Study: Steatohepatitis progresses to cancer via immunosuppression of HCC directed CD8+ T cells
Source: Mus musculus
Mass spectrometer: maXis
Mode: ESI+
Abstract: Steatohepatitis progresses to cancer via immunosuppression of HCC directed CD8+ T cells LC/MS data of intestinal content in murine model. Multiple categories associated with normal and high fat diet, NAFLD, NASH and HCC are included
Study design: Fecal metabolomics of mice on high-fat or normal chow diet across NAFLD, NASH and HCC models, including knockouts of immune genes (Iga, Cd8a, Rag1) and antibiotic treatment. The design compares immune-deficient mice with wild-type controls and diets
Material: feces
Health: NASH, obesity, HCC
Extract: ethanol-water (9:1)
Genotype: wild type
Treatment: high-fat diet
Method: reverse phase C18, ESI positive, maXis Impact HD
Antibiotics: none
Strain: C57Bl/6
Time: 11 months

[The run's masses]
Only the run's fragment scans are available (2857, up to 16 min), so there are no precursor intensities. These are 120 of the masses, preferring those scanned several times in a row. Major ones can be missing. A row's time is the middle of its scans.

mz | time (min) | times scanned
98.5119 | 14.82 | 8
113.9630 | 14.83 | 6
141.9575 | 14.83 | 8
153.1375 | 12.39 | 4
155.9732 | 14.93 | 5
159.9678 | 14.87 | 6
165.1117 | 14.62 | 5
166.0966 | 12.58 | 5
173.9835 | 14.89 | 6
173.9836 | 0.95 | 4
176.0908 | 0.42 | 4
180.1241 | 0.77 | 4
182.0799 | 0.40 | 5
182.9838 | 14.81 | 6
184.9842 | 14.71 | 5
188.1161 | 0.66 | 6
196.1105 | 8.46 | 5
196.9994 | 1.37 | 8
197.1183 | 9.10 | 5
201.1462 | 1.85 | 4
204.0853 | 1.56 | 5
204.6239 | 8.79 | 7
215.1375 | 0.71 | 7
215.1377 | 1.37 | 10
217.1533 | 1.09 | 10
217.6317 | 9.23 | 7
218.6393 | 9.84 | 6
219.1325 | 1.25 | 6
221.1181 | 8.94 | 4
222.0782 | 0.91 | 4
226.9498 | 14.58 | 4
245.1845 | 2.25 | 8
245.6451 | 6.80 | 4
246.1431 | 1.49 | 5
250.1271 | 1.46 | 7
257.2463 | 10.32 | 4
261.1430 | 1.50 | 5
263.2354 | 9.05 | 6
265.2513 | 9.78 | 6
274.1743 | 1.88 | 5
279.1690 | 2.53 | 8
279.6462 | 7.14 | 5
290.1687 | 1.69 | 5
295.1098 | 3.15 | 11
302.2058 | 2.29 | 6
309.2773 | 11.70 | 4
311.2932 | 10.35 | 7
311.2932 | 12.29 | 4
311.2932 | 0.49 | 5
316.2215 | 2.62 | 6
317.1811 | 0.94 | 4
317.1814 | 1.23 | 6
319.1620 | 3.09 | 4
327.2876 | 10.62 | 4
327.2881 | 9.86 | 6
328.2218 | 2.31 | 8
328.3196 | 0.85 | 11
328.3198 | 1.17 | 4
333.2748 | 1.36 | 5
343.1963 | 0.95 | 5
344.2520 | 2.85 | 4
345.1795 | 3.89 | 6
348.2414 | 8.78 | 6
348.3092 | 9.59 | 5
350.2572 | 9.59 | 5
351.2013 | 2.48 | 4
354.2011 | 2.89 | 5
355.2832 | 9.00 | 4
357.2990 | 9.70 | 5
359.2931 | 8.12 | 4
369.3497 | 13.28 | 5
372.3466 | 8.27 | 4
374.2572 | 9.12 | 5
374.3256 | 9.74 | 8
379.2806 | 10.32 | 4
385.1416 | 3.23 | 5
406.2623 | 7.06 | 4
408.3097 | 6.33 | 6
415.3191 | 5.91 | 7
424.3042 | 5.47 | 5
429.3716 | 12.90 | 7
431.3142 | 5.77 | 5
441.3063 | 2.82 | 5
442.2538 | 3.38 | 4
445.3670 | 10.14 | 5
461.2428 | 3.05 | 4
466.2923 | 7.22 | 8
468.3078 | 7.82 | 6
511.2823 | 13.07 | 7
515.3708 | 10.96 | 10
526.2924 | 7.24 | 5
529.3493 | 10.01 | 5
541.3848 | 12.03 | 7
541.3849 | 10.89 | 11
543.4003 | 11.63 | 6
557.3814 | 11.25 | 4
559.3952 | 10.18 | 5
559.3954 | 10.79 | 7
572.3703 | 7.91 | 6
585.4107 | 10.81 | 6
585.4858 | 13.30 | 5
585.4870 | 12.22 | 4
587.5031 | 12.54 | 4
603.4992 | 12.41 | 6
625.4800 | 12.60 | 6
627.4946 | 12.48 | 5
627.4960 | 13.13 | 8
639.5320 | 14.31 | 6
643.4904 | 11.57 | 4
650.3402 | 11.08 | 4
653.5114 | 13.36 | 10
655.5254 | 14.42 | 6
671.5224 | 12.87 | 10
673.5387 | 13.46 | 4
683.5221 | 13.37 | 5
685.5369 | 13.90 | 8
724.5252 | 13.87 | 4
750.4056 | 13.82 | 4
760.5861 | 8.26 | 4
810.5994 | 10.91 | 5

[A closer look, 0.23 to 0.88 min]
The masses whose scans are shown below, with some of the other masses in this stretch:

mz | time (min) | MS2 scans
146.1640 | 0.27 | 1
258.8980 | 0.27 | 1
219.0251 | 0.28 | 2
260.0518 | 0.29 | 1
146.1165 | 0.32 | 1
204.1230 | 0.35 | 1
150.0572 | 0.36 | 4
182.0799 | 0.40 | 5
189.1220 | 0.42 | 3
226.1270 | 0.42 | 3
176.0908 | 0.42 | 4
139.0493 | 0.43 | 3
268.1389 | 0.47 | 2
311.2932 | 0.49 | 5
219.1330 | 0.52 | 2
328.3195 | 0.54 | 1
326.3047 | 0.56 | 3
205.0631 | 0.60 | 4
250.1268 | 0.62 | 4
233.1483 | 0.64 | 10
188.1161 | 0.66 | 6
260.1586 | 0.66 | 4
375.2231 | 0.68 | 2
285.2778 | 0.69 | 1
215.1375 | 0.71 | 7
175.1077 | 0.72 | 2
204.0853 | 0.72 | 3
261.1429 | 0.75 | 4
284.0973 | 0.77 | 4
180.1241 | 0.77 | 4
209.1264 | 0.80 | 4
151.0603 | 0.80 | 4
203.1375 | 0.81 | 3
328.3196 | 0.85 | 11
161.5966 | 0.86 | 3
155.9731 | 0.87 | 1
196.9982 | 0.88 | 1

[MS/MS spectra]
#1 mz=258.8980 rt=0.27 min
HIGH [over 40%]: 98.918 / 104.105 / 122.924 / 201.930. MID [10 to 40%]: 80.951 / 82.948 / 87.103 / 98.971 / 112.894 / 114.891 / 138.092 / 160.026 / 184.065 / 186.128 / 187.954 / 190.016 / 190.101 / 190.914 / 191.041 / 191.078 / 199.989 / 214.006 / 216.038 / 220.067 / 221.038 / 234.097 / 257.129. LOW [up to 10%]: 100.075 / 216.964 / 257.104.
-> Formula: undetermined. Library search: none.

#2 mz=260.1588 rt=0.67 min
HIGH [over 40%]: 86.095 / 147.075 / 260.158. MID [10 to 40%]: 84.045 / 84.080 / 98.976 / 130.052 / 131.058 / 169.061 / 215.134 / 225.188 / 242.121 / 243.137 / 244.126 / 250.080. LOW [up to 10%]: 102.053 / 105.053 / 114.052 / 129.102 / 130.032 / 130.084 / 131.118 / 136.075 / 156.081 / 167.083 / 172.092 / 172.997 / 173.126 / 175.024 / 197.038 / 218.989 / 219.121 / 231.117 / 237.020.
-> Best ion formula, uncertain: C11H22N3O4+.
Peaks:
84.045 = C4H6NO+
84.080 = C5H10N+
86.095 = C5H12N+
102.053 = C4H8NO2+
105.053 = C4H9O3+
129.102 = C6H13N2O+
130.084 = C6H12NO2+
131.118 = C6H15N2O+
136.075 = C8H10NO+
147.075 = C5H11N2O3+
167.083 = C8H11N2O2+
173.126 = C8H17N2O2+ (C3H5NO2 lost)
244.126 = C10H18N3O4+ (CH4 lost)
260.158 = precursor
Chance of each structure for C11H21N3O4 [M+H]+:
leucyl-glutamine, CC(C)CC(N)C(=O)NC(CCC(N)=O)C(=O)O 0.21
Leucyl-Gamma-glutamate, CC(C)CC(N)C(=O)NC(=O)CCC(N)C(=O)O 0.03
none of these 0.76

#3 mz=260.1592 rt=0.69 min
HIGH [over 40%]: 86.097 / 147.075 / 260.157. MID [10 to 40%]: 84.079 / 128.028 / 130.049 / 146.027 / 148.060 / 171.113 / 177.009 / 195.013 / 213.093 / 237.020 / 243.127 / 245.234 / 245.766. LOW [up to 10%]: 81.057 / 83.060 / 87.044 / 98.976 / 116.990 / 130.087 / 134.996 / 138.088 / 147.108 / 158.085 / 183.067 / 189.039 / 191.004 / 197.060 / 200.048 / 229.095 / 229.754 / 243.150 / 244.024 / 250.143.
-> Best ion formula, uncertain: C11H22N3O4+.

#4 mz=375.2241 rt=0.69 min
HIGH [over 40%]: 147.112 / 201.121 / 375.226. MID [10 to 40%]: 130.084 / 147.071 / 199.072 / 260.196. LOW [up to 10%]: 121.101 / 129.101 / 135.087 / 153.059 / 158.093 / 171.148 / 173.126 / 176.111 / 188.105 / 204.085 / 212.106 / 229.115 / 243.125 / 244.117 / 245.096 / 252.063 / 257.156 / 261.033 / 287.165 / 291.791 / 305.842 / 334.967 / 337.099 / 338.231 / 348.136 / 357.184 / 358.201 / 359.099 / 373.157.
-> Best ion formula, uncertain: C16H31N4O6+. A better scan would help confirm this.
Peaks:
121.101 = C9H13+
129.101 = C6H13N2O+
147.112 = C6H15N2O2+
171.148 = C9H19N2O+
173.126 = C8H17N2O2+
199.072 = C8H11N2O4+
201.121 = C9H17N2O3+
204.085 = C8H14NO5+
212.106 = C14H14NO+
229.115 = C5H17N4O6+
243.125 = C13H15N4O+
244.117 = C11H18NO5+
260.196 = C12H26N3O3+
375.226 = precursor
Chance of each structure for C16H30N4O6 [M+H]+:
aspartylisoleucyllysine, CCC(C)C(NC(=O)C(N)CC(=O)O)C(=O)NC(CCCCN)C(=O)O 0.13
aspartylleucyllysine, CC(C)CC(NC(=O)C(N)CC(=O)O)C(=O)NC(CCCCN)C(=O)O 0.05
none of these 0.82

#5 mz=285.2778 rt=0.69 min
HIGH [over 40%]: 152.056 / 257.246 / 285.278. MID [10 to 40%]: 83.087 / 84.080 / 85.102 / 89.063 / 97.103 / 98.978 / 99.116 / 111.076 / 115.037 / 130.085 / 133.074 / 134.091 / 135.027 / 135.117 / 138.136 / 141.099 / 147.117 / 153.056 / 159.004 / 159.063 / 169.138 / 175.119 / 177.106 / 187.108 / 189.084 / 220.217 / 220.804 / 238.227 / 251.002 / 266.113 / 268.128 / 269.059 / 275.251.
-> Losses from the precursor: C2H4 to 257.246. By mass alone: 99.116 C7H15+, 85.102 C6H13+, 84.080 C5H10N+, 83.087 C6H11+. Formula: undetermined. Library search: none.

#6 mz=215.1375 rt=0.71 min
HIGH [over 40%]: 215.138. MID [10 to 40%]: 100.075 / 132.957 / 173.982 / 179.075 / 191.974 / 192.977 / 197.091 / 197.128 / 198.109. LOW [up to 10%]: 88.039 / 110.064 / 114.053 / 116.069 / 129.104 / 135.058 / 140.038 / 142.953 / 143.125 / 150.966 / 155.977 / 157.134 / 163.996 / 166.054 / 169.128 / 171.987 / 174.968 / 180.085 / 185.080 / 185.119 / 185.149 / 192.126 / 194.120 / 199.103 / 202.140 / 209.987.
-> Best ion formula, uncertain: C10H19N2O3+. A better scan would help confirm this.

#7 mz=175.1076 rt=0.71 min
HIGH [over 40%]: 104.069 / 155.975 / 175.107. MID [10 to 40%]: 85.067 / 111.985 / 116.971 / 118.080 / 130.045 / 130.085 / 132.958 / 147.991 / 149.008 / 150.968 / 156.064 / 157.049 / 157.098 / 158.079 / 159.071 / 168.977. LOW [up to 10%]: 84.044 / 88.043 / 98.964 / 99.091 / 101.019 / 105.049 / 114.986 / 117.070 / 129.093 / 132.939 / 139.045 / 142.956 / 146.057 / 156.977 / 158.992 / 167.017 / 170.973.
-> Likely formula C7H14N2O3 ([M+H]+, ion C7H15N2O3+).

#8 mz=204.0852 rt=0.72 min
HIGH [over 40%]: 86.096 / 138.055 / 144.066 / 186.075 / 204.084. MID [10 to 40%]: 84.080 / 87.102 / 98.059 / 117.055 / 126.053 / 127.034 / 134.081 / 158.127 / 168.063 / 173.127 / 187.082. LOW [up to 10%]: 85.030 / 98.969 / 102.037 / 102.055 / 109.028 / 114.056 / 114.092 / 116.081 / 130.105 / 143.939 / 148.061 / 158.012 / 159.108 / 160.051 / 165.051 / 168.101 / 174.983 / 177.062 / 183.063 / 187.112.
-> Tentatively N-acetylglucosamine, CC(=O)NC1C(O)OC(CO)C(O)C1O or a related isomer (C8H15NO6, [M+H-H2O]+). Likely class: Organooxygen compounds.
Peaks:
84.080 = C5H10N+
86.096 = C5H12N+
98.059 = C5H8NO+
102.055 = C4H8NO2+
109.028 = C6H5O2+
114.056 = C5H8NO2+ (C3H6O3 lost)
114.092 = C6H12NO+ (C2H2O4 lost)
117.055 = C5H9O3+ (C3H5NO2 lost)
126.053 = C6H8NO2+ (C2H6O3 lost)
134.081 = C5H12NO3+ (C3H2O2 lost)
138.055 = C7H8NO2+
144.066 = C6H10NO3+ (C2H4O2 lost)
148.061 = C5H10NO4+ (C3H4O lost)
186.075 = C8H12NO4+ (H2O lost)
204.084 = precursor
Chance of each structure for C8H15NO6 [M+H-H2O]+:
N-acetylglucosamine, CC(=O)NC1C(O)OC(CO)C(O)C1O 0.09
N-Acetyl-D-Mannosamine, CC(=O)NC(C=O)C(O)C(O)C(O)CO 0.09
none of these 0.82

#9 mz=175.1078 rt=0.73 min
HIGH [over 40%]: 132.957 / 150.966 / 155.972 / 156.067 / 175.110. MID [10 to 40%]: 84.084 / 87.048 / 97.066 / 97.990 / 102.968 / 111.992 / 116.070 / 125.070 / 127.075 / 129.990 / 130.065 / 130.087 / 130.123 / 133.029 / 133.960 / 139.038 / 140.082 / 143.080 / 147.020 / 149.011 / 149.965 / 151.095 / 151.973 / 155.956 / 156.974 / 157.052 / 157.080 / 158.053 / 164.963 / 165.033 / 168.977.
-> Best ion formula, uncertain: C7H15N2O3+. A better scan would help confirm this.

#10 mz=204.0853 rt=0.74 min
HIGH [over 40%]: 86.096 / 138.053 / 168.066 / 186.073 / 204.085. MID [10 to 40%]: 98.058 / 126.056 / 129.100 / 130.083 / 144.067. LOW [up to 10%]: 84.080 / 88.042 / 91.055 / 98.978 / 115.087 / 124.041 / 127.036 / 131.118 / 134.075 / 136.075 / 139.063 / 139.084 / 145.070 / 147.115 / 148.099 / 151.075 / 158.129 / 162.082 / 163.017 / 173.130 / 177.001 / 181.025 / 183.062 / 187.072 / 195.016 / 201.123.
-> Tentatively N-acetylglucosamine, CC(=O)NC1C(O)OC(CO)C(O)C1O or a related isomer (C8H15NO6, [M+H-H2O]+). Likely class: Organooxygen compounds.
Peaks:
84.080 = C5H10N+
86.096 = C5H12N+
91.055 = C7H7+
98.058 = C5H8NO+
126.056 = C6H8NO2+ (C2H6O3 lost)
138.053 = C7H8NO2+
168.066 = C8H10NO3+ (2 H2O lost)
186.073 = C8H12NO4+ (H2O lost)
204.085 = precursor
Chance of each structure for C8H15NO6 [M+H-H2O]+:
N-acetylglucosamine, CC(=O)NC1C(O)OC(CO)C(O)C1O 0.09
N-Acetyl-D-Mannosamine, CC(=O)NC(C=O)C(O)C(O)C(O)CO 0.09
none of these 0.82

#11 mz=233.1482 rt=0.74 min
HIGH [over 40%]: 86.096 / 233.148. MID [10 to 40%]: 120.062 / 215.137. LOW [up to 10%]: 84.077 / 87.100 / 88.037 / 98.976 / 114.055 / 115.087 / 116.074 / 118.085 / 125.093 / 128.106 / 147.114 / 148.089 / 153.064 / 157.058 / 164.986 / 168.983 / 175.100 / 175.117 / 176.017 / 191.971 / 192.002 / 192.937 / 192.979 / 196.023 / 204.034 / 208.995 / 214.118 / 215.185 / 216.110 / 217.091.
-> Likely formula C10H20N2O4 ([M+H]+, ion C10H21N2O4+).
Peaks:
86.096 = C5H12N+
114.055 = C5H8NO2+
115.087 = C5H11N2O+
118.085 = C5H12NO2+
128.106 = C7H14NO+
147.114 = C6H15N2O2+ (C4H6O2 lost)
153.064 = C7H9N2O2+
215.137 = C10H19N2O3+ (H2O lost)
233.148 = precursor

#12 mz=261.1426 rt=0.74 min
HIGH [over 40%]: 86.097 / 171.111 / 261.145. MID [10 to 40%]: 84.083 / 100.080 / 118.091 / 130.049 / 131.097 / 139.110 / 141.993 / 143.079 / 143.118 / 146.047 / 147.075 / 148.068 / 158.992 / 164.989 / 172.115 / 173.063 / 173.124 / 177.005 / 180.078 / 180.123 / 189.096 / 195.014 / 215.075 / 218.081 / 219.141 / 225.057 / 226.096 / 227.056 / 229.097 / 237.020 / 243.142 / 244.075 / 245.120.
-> Best ion formula, uncertain: C11H21N2O5+. A better scan would help confirm this.

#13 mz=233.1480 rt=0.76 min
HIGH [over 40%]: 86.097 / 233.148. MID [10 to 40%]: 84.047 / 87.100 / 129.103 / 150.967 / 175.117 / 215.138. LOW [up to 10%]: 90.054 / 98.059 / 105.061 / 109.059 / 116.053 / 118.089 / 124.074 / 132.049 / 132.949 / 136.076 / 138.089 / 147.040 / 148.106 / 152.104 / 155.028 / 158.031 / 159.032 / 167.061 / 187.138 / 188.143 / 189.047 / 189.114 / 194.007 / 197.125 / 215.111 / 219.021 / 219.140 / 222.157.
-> Likely formula C10H20N2O4 ([M+H]+, ion C10H21N2O4+). Likely class: Carboxylic acids and derivatives.
Peaks:
86.097 = C5H12N+
90.054 = C3H8NO2+
98.059 = C5H8NO+
109.059 = C2H9N2O3+
124.074 = C7H10NO+
129.103 = C6H13N2O+
136.076 = C8H10NO+
138.089 = C8H12NO+
147.040 = C4H7N2O4+ (C6H14 lost)
215.138 = C10H19N2O3+ (H2O lost)
233.148 = precursor

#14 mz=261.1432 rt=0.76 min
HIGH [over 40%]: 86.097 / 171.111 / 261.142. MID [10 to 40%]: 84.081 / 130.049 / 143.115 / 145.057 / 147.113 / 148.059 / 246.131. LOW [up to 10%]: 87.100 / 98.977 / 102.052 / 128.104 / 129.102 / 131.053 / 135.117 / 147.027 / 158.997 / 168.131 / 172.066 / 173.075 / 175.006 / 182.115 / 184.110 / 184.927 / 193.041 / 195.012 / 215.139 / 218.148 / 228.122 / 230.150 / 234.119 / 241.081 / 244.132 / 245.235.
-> Likely formula C11H20N2O5 ([M+H]+, ion C11H21N2O5+). Likely class: Carboxylic acids and derivatives.
Peaks:
84.081 = C5H10N+
86.097 = C5H12N+
129.102 = C6H13N2O+
130.049 = C5H8NO3+
135.117 = C10H15+
147.027 = C5H7O5+
147.113 = C6H15N2O2+
148.059 = C5H10NO4+
171.111 = C8H15N2O2+ (C3H6O3 lost)
182.115 = C10H16NO2+ (CH5NO3 lost)
215.139 = C10H19N2O3+ (CH2O2 lost)
261.142 = precursor

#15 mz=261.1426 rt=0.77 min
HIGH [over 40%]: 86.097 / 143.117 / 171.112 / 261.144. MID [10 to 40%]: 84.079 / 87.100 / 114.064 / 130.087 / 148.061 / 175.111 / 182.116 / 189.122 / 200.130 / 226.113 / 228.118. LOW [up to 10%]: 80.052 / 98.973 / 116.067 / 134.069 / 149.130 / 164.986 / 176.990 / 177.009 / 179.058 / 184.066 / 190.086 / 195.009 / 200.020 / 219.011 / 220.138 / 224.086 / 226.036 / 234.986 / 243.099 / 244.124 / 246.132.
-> Ion formula C11H21N2O5+; adduct and structure open. A better scan would help confirm this.
Peaks:
84.079 = C5H10N+
86.097 = C5H12N+
130.087 = C6H12NO2+
143.117 = C7H15N2O+
148.061 = C5H10NO4+
171.112 = C8H15N2O2+ (C3H6O3 lost)
182.116 = C10H16NO2+ (CH5NO3 lost)
189.122 = C8H17N2O3+ (C3H4O2 lost)
190.086 = C11H12NO2+
261.144 = precursor

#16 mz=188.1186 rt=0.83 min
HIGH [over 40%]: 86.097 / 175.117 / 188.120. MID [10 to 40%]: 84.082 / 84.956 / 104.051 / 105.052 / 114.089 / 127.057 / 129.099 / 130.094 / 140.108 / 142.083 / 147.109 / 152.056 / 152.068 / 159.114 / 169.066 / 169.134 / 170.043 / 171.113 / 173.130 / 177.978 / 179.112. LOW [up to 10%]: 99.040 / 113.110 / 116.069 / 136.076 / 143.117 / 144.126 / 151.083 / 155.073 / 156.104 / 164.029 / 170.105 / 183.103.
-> By mass alone: 140.108 C8H14NO+, 86.097 C5H12N+, 84.082 C5H10N+. Commonly read as 86.097 (leucine or isoleucine immonium), though other structures fit. Formula: undetermined. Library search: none.

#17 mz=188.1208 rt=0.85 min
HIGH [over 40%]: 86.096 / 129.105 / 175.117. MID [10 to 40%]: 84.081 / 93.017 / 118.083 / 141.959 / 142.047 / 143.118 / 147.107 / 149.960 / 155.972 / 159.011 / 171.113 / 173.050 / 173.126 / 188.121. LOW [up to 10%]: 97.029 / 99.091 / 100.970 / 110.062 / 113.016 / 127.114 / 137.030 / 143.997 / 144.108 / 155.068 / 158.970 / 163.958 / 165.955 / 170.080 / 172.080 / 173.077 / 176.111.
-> By mass alone: 99.091 C5H11N2+, 86.096 C5H12N+, 84.081 C5H10N+. Commonly read as 86.096 (leucine or isoleucine immonium), though other structures fit. Formula: undetermined. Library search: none.

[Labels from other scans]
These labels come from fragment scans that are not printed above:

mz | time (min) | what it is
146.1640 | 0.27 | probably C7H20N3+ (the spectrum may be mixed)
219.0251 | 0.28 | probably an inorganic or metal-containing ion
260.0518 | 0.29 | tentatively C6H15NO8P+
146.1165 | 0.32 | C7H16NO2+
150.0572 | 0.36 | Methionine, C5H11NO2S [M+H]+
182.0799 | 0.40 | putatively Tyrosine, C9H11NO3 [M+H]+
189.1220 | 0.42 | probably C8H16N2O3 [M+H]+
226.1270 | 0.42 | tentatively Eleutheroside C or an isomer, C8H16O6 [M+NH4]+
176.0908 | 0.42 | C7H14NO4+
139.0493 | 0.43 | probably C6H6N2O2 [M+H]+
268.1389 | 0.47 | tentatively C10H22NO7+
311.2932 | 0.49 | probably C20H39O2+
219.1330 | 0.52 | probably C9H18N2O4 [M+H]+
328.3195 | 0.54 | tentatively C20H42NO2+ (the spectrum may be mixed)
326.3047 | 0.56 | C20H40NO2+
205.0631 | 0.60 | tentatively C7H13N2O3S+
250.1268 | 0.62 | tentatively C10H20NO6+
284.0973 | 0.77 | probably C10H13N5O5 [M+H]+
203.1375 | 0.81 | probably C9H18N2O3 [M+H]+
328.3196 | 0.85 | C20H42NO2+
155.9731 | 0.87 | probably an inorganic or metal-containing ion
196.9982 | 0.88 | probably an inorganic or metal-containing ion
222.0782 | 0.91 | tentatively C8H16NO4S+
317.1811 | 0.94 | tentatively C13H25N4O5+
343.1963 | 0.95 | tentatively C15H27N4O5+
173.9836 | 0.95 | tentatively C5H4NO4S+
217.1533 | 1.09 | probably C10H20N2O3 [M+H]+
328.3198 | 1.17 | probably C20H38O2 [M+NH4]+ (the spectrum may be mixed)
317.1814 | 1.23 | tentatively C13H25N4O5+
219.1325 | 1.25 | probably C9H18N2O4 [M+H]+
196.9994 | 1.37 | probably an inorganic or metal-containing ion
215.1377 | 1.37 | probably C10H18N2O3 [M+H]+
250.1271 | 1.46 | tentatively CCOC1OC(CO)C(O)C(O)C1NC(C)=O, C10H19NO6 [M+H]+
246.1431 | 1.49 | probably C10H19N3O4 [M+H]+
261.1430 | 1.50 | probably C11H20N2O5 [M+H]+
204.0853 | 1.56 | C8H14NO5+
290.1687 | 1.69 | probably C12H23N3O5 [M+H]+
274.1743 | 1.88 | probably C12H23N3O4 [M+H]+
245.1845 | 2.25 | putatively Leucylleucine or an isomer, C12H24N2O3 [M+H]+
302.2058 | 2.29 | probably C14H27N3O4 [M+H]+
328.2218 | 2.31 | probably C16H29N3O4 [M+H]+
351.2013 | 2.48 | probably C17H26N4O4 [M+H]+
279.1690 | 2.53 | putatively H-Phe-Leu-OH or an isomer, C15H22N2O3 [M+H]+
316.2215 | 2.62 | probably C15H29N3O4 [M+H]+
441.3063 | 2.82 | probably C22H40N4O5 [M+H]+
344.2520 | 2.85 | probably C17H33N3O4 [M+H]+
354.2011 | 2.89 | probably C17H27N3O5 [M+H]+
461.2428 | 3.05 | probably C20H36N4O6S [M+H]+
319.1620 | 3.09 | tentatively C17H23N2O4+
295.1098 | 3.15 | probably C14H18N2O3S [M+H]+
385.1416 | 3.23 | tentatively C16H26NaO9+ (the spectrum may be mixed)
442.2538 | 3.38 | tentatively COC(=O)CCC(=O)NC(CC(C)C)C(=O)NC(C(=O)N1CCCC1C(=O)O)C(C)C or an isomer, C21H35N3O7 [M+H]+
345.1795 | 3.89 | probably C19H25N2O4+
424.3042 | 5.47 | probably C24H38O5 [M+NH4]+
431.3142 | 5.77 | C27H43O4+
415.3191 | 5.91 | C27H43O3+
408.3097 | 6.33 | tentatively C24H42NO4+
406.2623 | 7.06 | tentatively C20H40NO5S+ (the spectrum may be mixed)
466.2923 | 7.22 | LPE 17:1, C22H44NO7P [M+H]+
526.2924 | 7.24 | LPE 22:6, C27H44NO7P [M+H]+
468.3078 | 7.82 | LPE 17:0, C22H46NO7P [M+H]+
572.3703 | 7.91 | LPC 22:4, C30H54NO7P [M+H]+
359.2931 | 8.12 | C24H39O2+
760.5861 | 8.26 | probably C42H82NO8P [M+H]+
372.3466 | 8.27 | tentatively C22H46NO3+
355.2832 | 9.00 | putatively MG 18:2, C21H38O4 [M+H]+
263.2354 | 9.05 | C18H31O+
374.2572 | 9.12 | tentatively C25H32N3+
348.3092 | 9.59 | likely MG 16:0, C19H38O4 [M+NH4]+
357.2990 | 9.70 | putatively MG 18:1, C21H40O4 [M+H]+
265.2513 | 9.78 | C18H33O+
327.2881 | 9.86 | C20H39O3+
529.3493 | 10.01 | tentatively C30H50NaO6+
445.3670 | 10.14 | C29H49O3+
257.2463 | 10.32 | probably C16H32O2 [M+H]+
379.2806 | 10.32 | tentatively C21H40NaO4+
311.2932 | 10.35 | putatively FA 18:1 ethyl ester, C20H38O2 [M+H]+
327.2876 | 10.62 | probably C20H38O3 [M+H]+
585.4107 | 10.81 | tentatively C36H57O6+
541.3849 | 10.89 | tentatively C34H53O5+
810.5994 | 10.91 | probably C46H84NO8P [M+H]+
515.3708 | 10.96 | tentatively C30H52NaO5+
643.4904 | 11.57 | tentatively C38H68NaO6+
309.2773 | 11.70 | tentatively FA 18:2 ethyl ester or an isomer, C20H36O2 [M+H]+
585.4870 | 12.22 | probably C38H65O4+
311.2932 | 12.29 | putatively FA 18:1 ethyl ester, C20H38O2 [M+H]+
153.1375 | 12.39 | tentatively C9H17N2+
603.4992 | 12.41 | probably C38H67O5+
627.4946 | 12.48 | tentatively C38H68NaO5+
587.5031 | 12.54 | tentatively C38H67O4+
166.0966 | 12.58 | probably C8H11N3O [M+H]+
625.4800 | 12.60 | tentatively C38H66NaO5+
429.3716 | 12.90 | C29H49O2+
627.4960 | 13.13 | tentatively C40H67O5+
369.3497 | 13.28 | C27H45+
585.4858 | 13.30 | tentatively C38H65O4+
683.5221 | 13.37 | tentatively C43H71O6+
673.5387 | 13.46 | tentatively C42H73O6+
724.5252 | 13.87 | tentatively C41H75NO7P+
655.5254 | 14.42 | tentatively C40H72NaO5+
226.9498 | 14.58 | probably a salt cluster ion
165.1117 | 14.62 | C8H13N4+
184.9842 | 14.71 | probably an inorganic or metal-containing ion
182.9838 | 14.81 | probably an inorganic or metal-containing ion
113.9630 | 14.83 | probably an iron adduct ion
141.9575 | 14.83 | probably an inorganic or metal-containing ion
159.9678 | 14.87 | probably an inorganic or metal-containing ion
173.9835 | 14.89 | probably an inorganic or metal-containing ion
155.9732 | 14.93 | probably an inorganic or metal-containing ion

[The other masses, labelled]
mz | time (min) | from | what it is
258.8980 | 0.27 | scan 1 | unlabelled
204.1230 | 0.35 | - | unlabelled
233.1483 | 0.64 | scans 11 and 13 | probably C10H20N2O4 [M+H]+
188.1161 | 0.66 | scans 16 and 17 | unlabelled
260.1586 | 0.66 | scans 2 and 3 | tentatively C11H22N3O4+
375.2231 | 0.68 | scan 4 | tentatively C16H31N4O6+
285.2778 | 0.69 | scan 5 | unlabelled
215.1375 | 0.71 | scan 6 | tentatively C10H19N2O3+
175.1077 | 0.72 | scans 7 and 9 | probably C7H14N2O3 [M+H]+
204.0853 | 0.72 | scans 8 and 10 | tentatively N-acetylglucosamine or an isomer, C8H15NO6 [M+H-H2O]+
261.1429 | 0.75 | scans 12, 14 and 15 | probably C11H20N2O5 [M+H]+
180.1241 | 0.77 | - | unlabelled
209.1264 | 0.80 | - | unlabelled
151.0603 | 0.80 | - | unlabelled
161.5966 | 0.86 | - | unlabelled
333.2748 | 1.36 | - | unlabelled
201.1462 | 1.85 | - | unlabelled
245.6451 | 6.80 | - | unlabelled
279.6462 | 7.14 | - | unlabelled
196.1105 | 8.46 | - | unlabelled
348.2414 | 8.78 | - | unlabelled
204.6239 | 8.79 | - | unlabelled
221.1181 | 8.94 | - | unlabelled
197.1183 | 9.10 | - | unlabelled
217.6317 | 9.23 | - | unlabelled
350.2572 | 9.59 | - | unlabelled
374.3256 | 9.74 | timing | probably [M+NH4]+ of the molecule that gives 357.2990 (putatively MG 18:1)
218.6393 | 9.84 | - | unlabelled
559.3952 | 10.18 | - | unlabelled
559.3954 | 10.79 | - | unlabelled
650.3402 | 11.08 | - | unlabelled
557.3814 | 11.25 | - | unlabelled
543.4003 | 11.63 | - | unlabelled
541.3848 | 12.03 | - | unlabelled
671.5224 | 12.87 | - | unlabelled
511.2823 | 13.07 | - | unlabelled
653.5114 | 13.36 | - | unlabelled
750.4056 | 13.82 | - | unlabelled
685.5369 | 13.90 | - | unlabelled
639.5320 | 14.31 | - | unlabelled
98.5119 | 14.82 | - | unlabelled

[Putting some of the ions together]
- At 9.70 min, 2 masses probably come from one molecule, putatively MG 18:1 (C21H40O4): 357.2990 [M+H]+ and 374.3256 [M+NH4]+.